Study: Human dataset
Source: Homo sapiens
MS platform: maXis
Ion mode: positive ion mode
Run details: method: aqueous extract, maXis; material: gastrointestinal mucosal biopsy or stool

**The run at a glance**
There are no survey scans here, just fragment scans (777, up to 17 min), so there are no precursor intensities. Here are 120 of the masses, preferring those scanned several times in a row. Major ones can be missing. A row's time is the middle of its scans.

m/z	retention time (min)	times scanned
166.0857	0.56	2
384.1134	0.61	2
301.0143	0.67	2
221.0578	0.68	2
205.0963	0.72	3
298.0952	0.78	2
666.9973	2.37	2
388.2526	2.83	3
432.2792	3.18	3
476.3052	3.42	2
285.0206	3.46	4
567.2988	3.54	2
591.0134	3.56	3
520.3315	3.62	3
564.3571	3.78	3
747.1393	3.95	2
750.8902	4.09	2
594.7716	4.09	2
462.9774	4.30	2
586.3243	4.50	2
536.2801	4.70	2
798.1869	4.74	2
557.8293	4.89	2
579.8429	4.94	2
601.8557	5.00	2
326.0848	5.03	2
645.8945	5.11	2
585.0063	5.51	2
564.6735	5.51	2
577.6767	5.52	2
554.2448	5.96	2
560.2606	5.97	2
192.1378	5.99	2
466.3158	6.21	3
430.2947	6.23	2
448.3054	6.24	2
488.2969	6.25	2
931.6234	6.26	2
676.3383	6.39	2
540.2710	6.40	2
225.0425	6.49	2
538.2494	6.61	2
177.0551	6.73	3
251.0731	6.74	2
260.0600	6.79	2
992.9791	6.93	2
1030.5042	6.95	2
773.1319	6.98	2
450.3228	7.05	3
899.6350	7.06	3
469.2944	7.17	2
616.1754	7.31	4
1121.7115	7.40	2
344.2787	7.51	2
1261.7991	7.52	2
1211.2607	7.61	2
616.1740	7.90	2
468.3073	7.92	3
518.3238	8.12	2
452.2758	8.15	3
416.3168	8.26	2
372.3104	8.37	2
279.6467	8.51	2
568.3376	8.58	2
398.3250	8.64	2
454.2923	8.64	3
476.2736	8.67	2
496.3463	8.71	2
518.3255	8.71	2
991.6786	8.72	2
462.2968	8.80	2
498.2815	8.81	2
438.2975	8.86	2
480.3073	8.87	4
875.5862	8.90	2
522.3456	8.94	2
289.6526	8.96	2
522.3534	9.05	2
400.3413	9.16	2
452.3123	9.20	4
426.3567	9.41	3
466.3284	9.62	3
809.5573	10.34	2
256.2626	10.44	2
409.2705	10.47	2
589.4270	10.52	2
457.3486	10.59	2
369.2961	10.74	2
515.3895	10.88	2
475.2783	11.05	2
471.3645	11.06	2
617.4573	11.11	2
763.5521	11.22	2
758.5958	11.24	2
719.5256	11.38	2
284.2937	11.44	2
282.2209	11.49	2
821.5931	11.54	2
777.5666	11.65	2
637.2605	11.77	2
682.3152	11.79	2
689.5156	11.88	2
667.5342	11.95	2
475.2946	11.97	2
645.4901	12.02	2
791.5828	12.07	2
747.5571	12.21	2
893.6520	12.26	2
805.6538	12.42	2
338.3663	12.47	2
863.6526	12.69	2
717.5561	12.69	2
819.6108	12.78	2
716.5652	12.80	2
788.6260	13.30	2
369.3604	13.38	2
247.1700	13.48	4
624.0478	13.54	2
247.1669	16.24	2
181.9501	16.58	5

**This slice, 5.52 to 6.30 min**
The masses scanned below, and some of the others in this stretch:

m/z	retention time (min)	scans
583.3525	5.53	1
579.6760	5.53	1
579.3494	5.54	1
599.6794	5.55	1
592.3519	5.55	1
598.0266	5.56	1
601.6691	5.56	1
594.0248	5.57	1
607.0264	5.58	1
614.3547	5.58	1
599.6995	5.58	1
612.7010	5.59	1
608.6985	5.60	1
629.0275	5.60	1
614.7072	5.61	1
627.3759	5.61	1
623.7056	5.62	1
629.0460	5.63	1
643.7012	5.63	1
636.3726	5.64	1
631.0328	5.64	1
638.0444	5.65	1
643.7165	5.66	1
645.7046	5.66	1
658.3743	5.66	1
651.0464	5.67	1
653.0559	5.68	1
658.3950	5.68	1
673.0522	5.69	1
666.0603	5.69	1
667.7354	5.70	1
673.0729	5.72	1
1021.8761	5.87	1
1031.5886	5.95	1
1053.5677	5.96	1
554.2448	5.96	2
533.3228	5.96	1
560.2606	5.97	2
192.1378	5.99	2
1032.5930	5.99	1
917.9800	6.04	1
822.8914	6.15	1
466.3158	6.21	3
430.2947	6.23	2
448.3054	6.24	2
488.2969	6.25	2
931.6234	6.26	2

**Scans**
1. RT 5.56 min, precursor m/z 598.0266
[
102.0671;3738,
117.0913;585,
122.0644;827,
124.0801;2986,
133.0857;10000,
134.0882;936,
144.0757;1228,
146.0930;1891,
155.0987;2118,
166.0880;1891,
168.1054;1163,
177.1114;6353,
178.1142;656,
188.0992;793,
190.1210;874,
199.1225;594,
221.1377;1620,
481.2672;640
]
Fragments with one fitting formula: 144.0757 C5H10N3O2+, 117.0913 C6H13O2+.

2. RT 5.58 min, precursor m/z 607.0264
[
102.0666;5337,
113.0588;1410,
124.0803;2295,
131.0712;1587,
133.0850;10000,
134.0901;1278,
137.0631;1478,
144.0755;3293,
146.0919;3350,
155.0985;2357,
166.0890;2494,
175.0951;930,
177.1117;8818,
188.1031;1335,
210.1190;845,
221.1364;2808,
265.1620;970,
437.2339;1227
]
Fragments with one fitting formula: 146.0919 C5H12N3O2+, 144.0755 C5H10N3O2+.

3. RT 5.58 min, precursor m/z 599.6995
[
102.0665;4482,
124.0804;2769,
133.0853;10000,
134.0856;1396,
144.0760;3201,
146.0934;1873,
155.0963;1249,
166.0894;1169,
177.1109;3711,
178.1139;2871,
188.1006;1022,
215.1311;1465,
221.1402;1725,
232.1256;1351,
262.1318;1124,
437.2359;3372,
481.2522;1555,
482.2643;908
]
Fragments with one fitting formula: 144.0760 C5H10N3O2+.

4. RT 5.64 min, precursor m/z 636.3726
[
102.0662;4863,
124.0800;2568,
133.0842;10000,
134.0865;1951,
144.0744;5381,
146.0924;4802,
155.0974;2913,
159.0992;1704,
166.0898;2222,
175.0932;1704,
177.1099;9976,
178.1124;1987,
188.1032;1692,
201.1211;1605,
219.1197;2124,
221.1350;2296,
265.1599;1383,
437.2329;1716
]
No confident match or formula.

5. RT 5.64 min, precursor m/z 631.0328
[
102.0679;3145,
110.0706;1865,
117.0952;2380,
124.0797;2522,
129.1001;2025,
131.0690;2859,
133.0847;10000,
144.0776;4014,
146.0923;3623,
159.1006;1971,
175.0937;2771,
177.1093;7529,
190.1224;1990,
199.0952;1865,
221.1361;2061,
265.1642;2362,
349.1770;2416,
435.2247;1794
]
Fragments with one fitting formula: 110.0706 C5H8N3+.

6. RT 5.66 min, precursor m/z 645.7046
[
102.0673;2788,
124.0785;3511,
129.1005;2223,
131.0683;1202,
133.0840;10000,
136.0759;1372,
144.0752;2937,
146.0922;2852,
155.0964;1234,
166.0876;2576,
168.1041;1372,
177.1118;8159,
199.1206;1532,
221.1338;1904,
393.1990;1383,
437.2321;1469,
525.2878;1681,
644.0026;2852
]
Fragments with one fitting formula: 136.0759 C8H10NO+.

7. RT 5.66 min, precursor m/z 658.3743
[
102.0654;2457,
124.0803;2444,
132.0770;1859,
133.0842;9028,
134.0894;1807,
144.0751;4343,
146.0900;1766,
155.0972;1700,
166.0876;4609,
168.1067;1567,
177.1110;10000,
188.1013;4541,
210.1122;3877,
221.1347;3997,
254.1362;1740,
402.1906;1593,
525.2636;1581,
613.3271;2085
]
Fragments with one fitting formula: 102.0654 C3H8N3O+.

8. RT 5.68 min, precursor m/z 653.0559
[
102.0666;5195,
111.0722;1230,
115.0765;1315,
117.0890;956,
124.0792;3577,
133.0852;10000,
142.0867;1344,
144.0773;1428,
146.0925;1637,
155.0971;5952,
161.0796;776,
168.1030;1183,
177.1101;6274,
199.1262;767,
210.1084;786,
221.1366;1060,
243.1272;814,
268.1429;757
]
Fragments with one fitting formula: 142.0867 C7H12NO2+.

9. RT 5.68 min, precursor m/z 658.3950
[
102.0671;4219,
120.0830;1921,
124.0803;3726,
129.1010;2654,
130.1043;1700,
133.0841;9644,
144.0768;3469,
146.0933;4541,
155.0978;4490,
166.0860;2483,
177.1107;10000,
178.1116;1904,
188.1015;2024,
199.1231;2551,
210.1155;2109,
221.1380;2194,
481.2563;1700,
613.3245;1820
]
Unassigned.

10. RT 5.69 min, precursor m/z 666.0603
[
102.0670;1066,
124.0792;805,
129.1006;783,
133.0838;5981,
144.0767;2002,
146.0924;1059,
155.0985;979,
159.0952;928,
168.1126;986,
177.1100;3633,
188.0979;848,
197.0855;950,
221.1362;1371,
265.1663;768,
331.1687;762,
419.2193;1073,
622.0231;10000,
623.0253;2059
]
Unknown.

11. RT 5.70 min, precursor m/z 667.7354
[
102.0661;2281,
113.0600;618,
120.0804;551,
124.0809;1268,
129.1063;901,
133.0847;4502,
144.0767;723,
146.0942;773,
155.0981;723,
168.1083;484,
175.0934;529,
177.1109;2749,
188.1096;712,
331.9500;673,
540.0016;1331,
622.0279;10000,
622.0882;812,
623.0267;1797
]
Fragments with one fitting formula: 120.0804 C8H10N+, 113.0600 C6H9O2+.

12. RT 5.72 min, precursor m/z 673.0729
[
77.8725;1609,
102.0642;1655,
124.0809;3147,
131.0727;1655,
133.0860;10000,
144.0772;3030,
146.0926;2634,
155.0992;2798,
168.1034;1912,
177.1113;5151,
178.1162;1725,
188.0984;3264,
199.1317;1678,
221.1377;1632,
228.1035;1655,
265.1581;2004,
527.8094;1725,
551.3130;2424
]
Fragments with one fitting formula: 133.0860 C6H13O3+.

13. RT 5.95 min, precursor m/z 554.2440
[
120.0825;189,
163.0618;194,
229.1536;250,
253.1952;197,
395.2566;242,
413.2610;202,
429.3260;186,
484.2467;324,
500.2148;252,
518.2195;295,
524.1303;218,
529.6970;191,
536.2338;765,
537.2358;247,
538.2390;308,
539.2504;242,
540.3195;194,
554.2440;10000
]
Precursor loses H2O to 536.2338, 3 H2O to 500.2148.

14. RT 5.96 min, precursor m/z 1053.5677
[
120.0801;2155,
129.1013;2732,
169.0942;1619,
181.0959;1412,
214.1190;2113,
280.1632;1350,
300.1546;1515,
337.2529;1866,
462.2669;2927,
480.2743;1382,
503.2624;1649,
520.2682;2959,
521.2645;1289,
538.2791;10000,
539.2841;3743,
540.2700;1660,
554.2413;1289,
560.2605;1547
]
Best ion formula, uncertain: C52H90N2NaO14S2+. Estimated probability 0.80.
Peaks: 120.0801 = C8H10N+; 129.1013 = C6H13N2O+; 169.0942 = C6H14N2NaO2+; 181.0959 = C9H13N2O2+; 214.1190 = C12H17NNaO+

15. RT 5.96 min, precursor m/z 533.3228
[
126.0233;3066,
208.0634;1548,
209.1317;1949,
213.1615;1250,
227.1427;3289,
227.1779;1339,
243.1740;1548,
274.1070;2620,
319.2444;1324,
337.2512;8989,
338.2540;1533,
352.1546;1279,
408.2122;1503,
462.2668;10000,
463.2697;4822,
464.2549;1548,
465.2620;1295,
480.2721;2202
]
[M+NH4]+ of C26H45NO7S; best candidate, uncertain: Taurocholic acid, CC(CCC(=O)NCCS(=O)(=O)O)C1CCC2C3C(O)CC4CC(O)CCC4(C)C3CC(O)C12C. Estimated probability 0.69.
Ranked candidates for C26H45NO7S [M+NH4]+: Taurocholic acid, CC(CCC(=O)NCCS(=O)(=O)O)C1CCC2C3C(O)CC4CC(O)CCC4(C)C3CC(O)C12C, p=0.69; CC(CCC(=O)NCCS(=O)(=O)O)C1CCC2C3(O)CCC4CC(O)CCC4(C)C3CC(O)C12C, p=0.09; CC1CC(O)CC2CC(O)C3C(CC(O)C4(C)C(C(C)CCC(=O)NCCS(=O)(=O)O)CCC34)C12, p=0.05; not listed, p=0.17
Peaks: 208.0634 = C7H14NO4S+; 227.1427 = C16H19O+; 227.1779 = C17H23+; 243.1740 = C17H23O+; 274.1070 = C15H16NO4+; 319.2444 = C21H35S+; 462.2668 = C26H40NO4S+; 465.2620 = C21H41N2O7S+ (C5H8 lost)

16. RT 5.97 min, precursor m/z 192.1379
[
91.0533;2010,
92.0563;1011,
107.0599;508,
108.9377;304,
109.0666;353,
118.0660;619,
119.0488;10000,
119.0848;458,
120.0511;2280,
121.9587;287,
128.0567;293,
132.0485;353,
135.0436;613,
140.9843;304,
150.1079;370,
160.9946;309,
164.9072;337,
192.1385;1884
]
Composition C12H18NO+; not identified further. A better scan would help confirm this. Estimated probability 0.98.
Peaks: 91.0533 = C7H7+; 119.0488 = C8H7O+ (C4H11N lost); 119.0848 = C9H11+ (C3H7NO lost); 192.1385 = C12H18NO+ precursor

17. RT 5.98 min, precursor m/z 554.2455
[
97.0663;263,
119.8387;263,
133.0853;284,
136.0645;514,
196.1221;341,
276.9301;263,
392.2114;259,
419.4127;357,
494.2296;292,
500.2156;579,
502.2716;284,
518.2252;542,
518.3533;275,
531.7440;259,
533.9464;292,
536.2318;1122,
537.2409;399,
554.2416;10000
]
Precursor loses 2 H2O to 518.2252, 3 H2O to 500.2156.

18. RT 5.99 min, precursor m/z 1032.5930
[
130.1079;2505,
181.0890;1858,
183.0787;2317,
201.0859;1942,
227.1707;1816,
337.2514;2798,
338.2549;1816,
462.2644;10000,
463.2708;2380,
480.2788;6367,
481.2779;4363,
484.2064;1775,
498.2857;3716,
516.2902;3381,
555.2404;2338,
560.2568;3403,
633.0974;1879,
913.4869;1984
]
Composition C52H91N2O14S2+; not identified further. The selected precursor is its M+1 isotope peak. Estimated probability 0.98.

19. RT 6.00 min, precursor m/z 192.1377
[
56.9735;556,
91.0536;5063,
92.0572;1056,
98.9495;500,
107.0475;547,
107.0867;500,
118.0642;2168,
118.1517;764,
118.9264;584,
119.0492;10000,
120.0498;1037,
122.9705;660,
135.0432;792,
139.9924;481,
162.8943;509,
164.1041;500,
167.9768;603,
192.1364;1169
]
Likely DEET, CCN(CC)C(=O)c1cccc(C)c1 (C12H17NO, [M+H]+). A better scan would help confirm this. Estimated probability 0.79.
Ranked candidates for C12H17NO [M+H]+: DEET, CCN(CC)C(=O)c1cccc(C)c1, p=0.79; N,N-diethyl-2-methylbenzamide, CCN(CC)C(=O)c1ccccc1C, p=0.03; not listed, p=0.18
Peaks: 91.0536 = C7H7+ (*c1cccc(C)c1); 118.0642 = C8H8N+ (C4H10O lost); 119.0492 = C8H7O+ (*C(=O)c1cccc(C)c1); 192.1364 = C12H18NO+ precursor

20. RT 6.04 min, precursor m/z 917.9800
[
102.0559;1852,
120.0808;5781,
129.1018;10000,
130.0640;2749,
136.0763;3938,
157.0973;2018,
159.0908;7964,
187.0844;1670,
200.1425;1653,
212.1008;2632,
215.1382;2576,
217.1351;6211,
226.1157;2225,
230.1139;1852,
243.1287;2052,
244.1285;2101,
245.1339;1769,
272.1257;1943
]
Fragments with one fitting formula: 159.0908 C10H11N2+, 136.0763 C8H10NO+, 120.0808 C8H10N+.

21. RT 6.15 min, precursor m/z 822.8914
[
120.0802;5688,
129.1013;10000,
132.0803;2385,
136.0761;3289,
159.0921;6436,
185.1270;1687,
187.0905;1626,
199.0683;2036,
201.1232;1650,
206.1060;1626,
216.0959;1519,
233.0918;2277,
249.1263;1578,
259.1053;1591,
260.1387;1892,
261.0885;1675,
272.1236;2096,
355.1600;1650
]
Fragments with one fitting formula: 136.0761 C8H10NO+, 132.0803 C9H10N+, 120.0802 C8H10N+.

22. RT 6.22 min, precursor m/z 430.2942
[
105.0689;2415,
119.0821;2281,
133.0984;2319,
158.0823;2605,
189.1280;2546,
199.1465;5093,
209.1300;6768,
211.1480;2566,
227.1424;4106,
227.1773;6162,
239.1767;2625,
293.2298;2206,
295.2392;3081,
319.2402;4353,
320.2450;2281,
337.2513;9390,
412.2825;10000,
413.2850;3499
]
Composition C26H40NO4+; not identified further. A better scan would help confirm this.

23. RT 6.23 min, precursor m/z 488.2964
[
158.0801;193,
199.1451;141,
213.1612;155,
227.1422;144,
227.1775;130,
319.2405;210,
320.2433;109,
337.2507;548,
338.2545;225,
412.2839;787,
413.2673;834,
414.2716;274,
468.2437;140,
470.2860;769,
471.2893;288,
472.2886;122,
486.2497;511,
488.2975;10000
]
[M+Na]+ of C26H43NO6; best candidate, uncertain: glycocholic acid, CC(CCC(=O)NCC(=O)O)C1CCC2C3C(O)CC4CC(O)CCC4(C)C3CC(O)C12C. Estimated probability 0.61.
Ranked candidates for C26H43NO6 [M+Na]+: glycocholic acid, CC(CCC(=O)NCC(=O)O)C1CCC2C3C(O)CC4CC(O)CCC4(C)C3CC(O)C12C, p=0.61; CC(CCC(=O)NCC(=O)O)C1CCC2C3(O)CCC4CC(O)CCC4(C)C3CC(O)C12C, p=0.04; not listed, p=0.35
Peaks: 158.0801 = C7H12NO3+; 227.1422 = C16H19O+; 320.2433 = C16H34NO5+; 470.2860 = C26H41NNaO5+ (H2O lost); 488.2975 = C26H43NNaO6+ precursor

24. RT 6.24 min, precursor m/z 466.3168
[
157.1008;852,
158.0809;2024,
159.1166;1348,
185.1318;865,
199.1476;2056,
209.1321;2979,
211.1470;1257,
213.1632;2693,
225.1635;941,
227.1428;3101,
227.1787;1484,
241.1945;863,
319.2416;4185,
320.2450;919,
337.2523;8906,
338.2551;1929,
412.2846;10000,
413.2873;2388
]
Comes out with scan 23, and the two masses fit one molecule, C26H43NO6, as [M+Na]+ there and [M+H]+ here. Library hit: glycocholic acid; C26H43NO6; [M+H]+; CC(CCC(=O)NCC(=O)O)C1CCC2C3C(O)CC4CC(O)CCC4(C)C3CC(O)C12C.
Peaks: 157.1008 = C12H13+; 158.0809 = C7H12NO3+ (*C(C)CCC(=O)NCC(=O)O); 159.1166 = C12H15+; 185.1318 = C14H17+; 199.1476 = C15H19+; 209.1321 = C16H17+; 211.1470 = C16H19+; 213.1632 = C16H21+; 225.1635 = C17H21+; 227.1428 = C16H19O+; 227.1787 = C17H23+; 241.1945 = C18H25+; 319.2416 = C24H31+; 337.2523 = C24H33O+; 412.2846 = C26H38NO3+ (3 H2O lost)

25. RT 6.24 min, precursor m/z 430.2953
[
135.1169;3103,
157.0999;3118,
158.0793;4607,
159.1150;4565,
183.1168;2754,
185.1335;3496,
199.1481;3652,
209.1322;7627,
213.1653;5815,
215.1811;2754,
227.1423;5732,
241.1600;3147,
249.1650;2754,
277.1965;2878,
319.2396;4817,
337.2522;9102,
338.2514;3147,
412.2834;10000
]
Elutes with scan 24, and together they fit one molecule, C26H43NO6, as [M+H]+ there and [M+H-2H2O]+ here. Likely glycocholic acid, CC(CCC(=O)NCC(=O)O)C1CCC2C3C(O)CC4CC(O)CCC4(C)C3CC(O)C12C (C26H43NO6, [M+H-2H2O]+). Estimated probability 0.82.
Ranked candidates for C26H43NO6 [M+H-2H2O]+: glycocholic acid, CC(CCC(=O)NCC(=O)O)C1CCC2C3C(O)CC4CC(O)CCC4(C)C3CC(O)C12C, p=0.82; CC(CCC(=O)NCC(=O)O)C1CCC2C3(O)CCC4CC(O)CCC4(C)C3CC(O)C12C, p=0.06; not listed, p=0.12
Peaks: 135.1169 = C10H15+; 157.0999 = C12H13+; 183.1168 = C14H15+; 199.1481 = C15H19+; 209.1322 = C16H17+; 227.1423 = C16H19O+; 319.2396 = C24H31+; 337.2522 = C24H33O+ (C2H7NO3 lost); 412.2834 = C26H38NO3+ (H2O lost)

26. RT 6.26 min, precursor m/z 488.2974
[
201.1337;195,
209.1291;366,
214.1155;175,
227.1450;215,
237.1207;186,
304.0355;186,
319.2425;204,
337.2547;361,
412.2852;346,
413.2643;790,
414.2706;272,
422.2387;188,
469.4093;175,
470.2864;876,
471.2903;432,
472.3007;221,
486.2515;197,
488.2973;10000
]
Elutes with scan 24, and the two masses fit one molecule, C26H43NO6, as [M+H]+ there and [M+Na]+ here. The ion is then C26H43NNaO6+.

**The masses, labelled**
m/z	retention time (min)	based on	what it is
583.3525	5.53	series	probably a PEG-type polymer or detergent, in a series with steps of C2H4O
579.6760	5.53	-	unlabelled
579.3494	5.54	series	probably a PEG-type polymer or detergent, in a series with steps of C2H4O
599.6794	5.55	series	probably a PEG-type polymer or detergent, in a series with steps of C2H4O
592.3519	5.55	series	probably a PEG-type polymer or detergent, in a series with steps of C2H4O
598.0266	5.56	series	probably a PEG-type polymer or detergent, in a series with steps of C2H4O
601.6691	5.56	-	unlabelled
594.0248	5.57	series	probably a PEG-type polymer or detergent, in a series with steps of C2H4O
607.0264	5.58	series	probably a PEG-type polymer or detergent, in a series with steps of C2H4O
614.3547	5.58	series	probably a PEG-type polymer or detergent, in a series with steps of C2H4O
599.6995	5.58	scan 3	unlabelled
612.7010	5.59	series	probably a PEG-type polymer or detergent, in a series with steps of C2H4O
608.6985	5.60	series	probably a PEG-type polymer or detergent, in a series with steps of C2H4O
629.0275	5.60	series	probably a PEG-type polymer or detergent, in a series with steps of C2H4O
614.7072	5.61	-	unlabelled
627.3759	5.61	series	probably a PEG-type polymer or detergent, in a series with steps of C2H4O
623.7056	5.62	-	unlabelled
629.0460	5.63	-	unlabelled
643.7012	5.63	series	probably a PEG-type polymer or detergent, in a series with steps of C2H4O
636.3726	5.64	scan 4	unlabelled
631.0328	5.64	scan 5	unlabelled
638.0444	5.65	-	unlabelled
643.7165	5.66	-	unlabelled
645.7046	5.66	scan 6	unlabelled
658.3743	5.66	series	probably a PEG-type polymer or detergent, in a series with steps of C2H4O
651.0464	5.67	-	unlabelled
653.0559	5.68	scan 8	unlabelled
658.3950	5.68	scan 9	unlabelled
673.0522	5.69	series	probably a PEG-type polymer or detergent, in a series with steps of C2H4O
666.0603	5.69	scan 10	unlabelled
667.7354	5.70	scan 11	unlabelled
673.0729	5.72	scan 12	unlabelled
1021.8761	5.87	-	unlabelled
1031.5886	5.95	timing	probably [2M+H]+ of the molecule that gives 533.3228 (tentatively Taurocholic acid)
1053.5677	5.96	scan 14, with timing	probably [2M+Na]+ of the molecule that gives 533.3228 (tentatively Taurocholic acid)
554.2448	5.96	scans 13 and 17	unlabelled
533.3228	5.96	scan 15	tentatively Taurocholic acid, C26H45NO7S [M+NH4]+
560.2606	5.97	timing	probably [M+2Na-H]+ of the molecule that gives 533.3228 (tentatively Taurocholic acid)
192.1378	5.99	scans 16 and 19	likely DEET, C12H17NO [M+H]+
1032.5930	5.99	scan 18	perhaps an isotope peak of C52H91N2O14S2+
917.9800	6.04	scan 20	unlabelled
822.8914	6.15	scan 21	unlabelled
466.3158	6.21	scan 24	putatively glycocholic acid, C26H43NO6 [M+H]+
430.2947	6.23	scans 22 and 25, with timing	probably [M+H-2H2O]+ of the molecule that gives 466.3158 (putatively glycocholic acid)
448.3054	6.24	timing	probably [M+H-H2O]+ of the molecule that gives 466.3158 (putatively glycocholic acid)
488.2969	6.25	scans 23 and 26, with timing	probably [M+Na]+ of the molecule that gives 466.3158 (putatively glycocholic acid)
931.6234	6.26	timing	probably [2M+H]+ of the molecule that gives 466.3158 (putatively glycocholic acid)

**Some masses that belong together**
- At 5.96 min, 4 masses probably come from one molecule, tentatively Taurocholic acid (C26H45NO7S): 533.3228 [M+NH4]+, 560.2606 [M+2Na-H]+, 1031.5886 [2M+H]+ and 1053.5677 [2M+Na]+.
- At 6.21 min, 5 masses probably come from one molecule, putatively glycocholic acid (C26H43NO6): 466.3158 [M+H]+, 488.2969 [M+Na]+, 448.3054 [M+H-H2O]+, 430.2947 [M+H-2H2O]+ and 931.6234 [2M+H]+.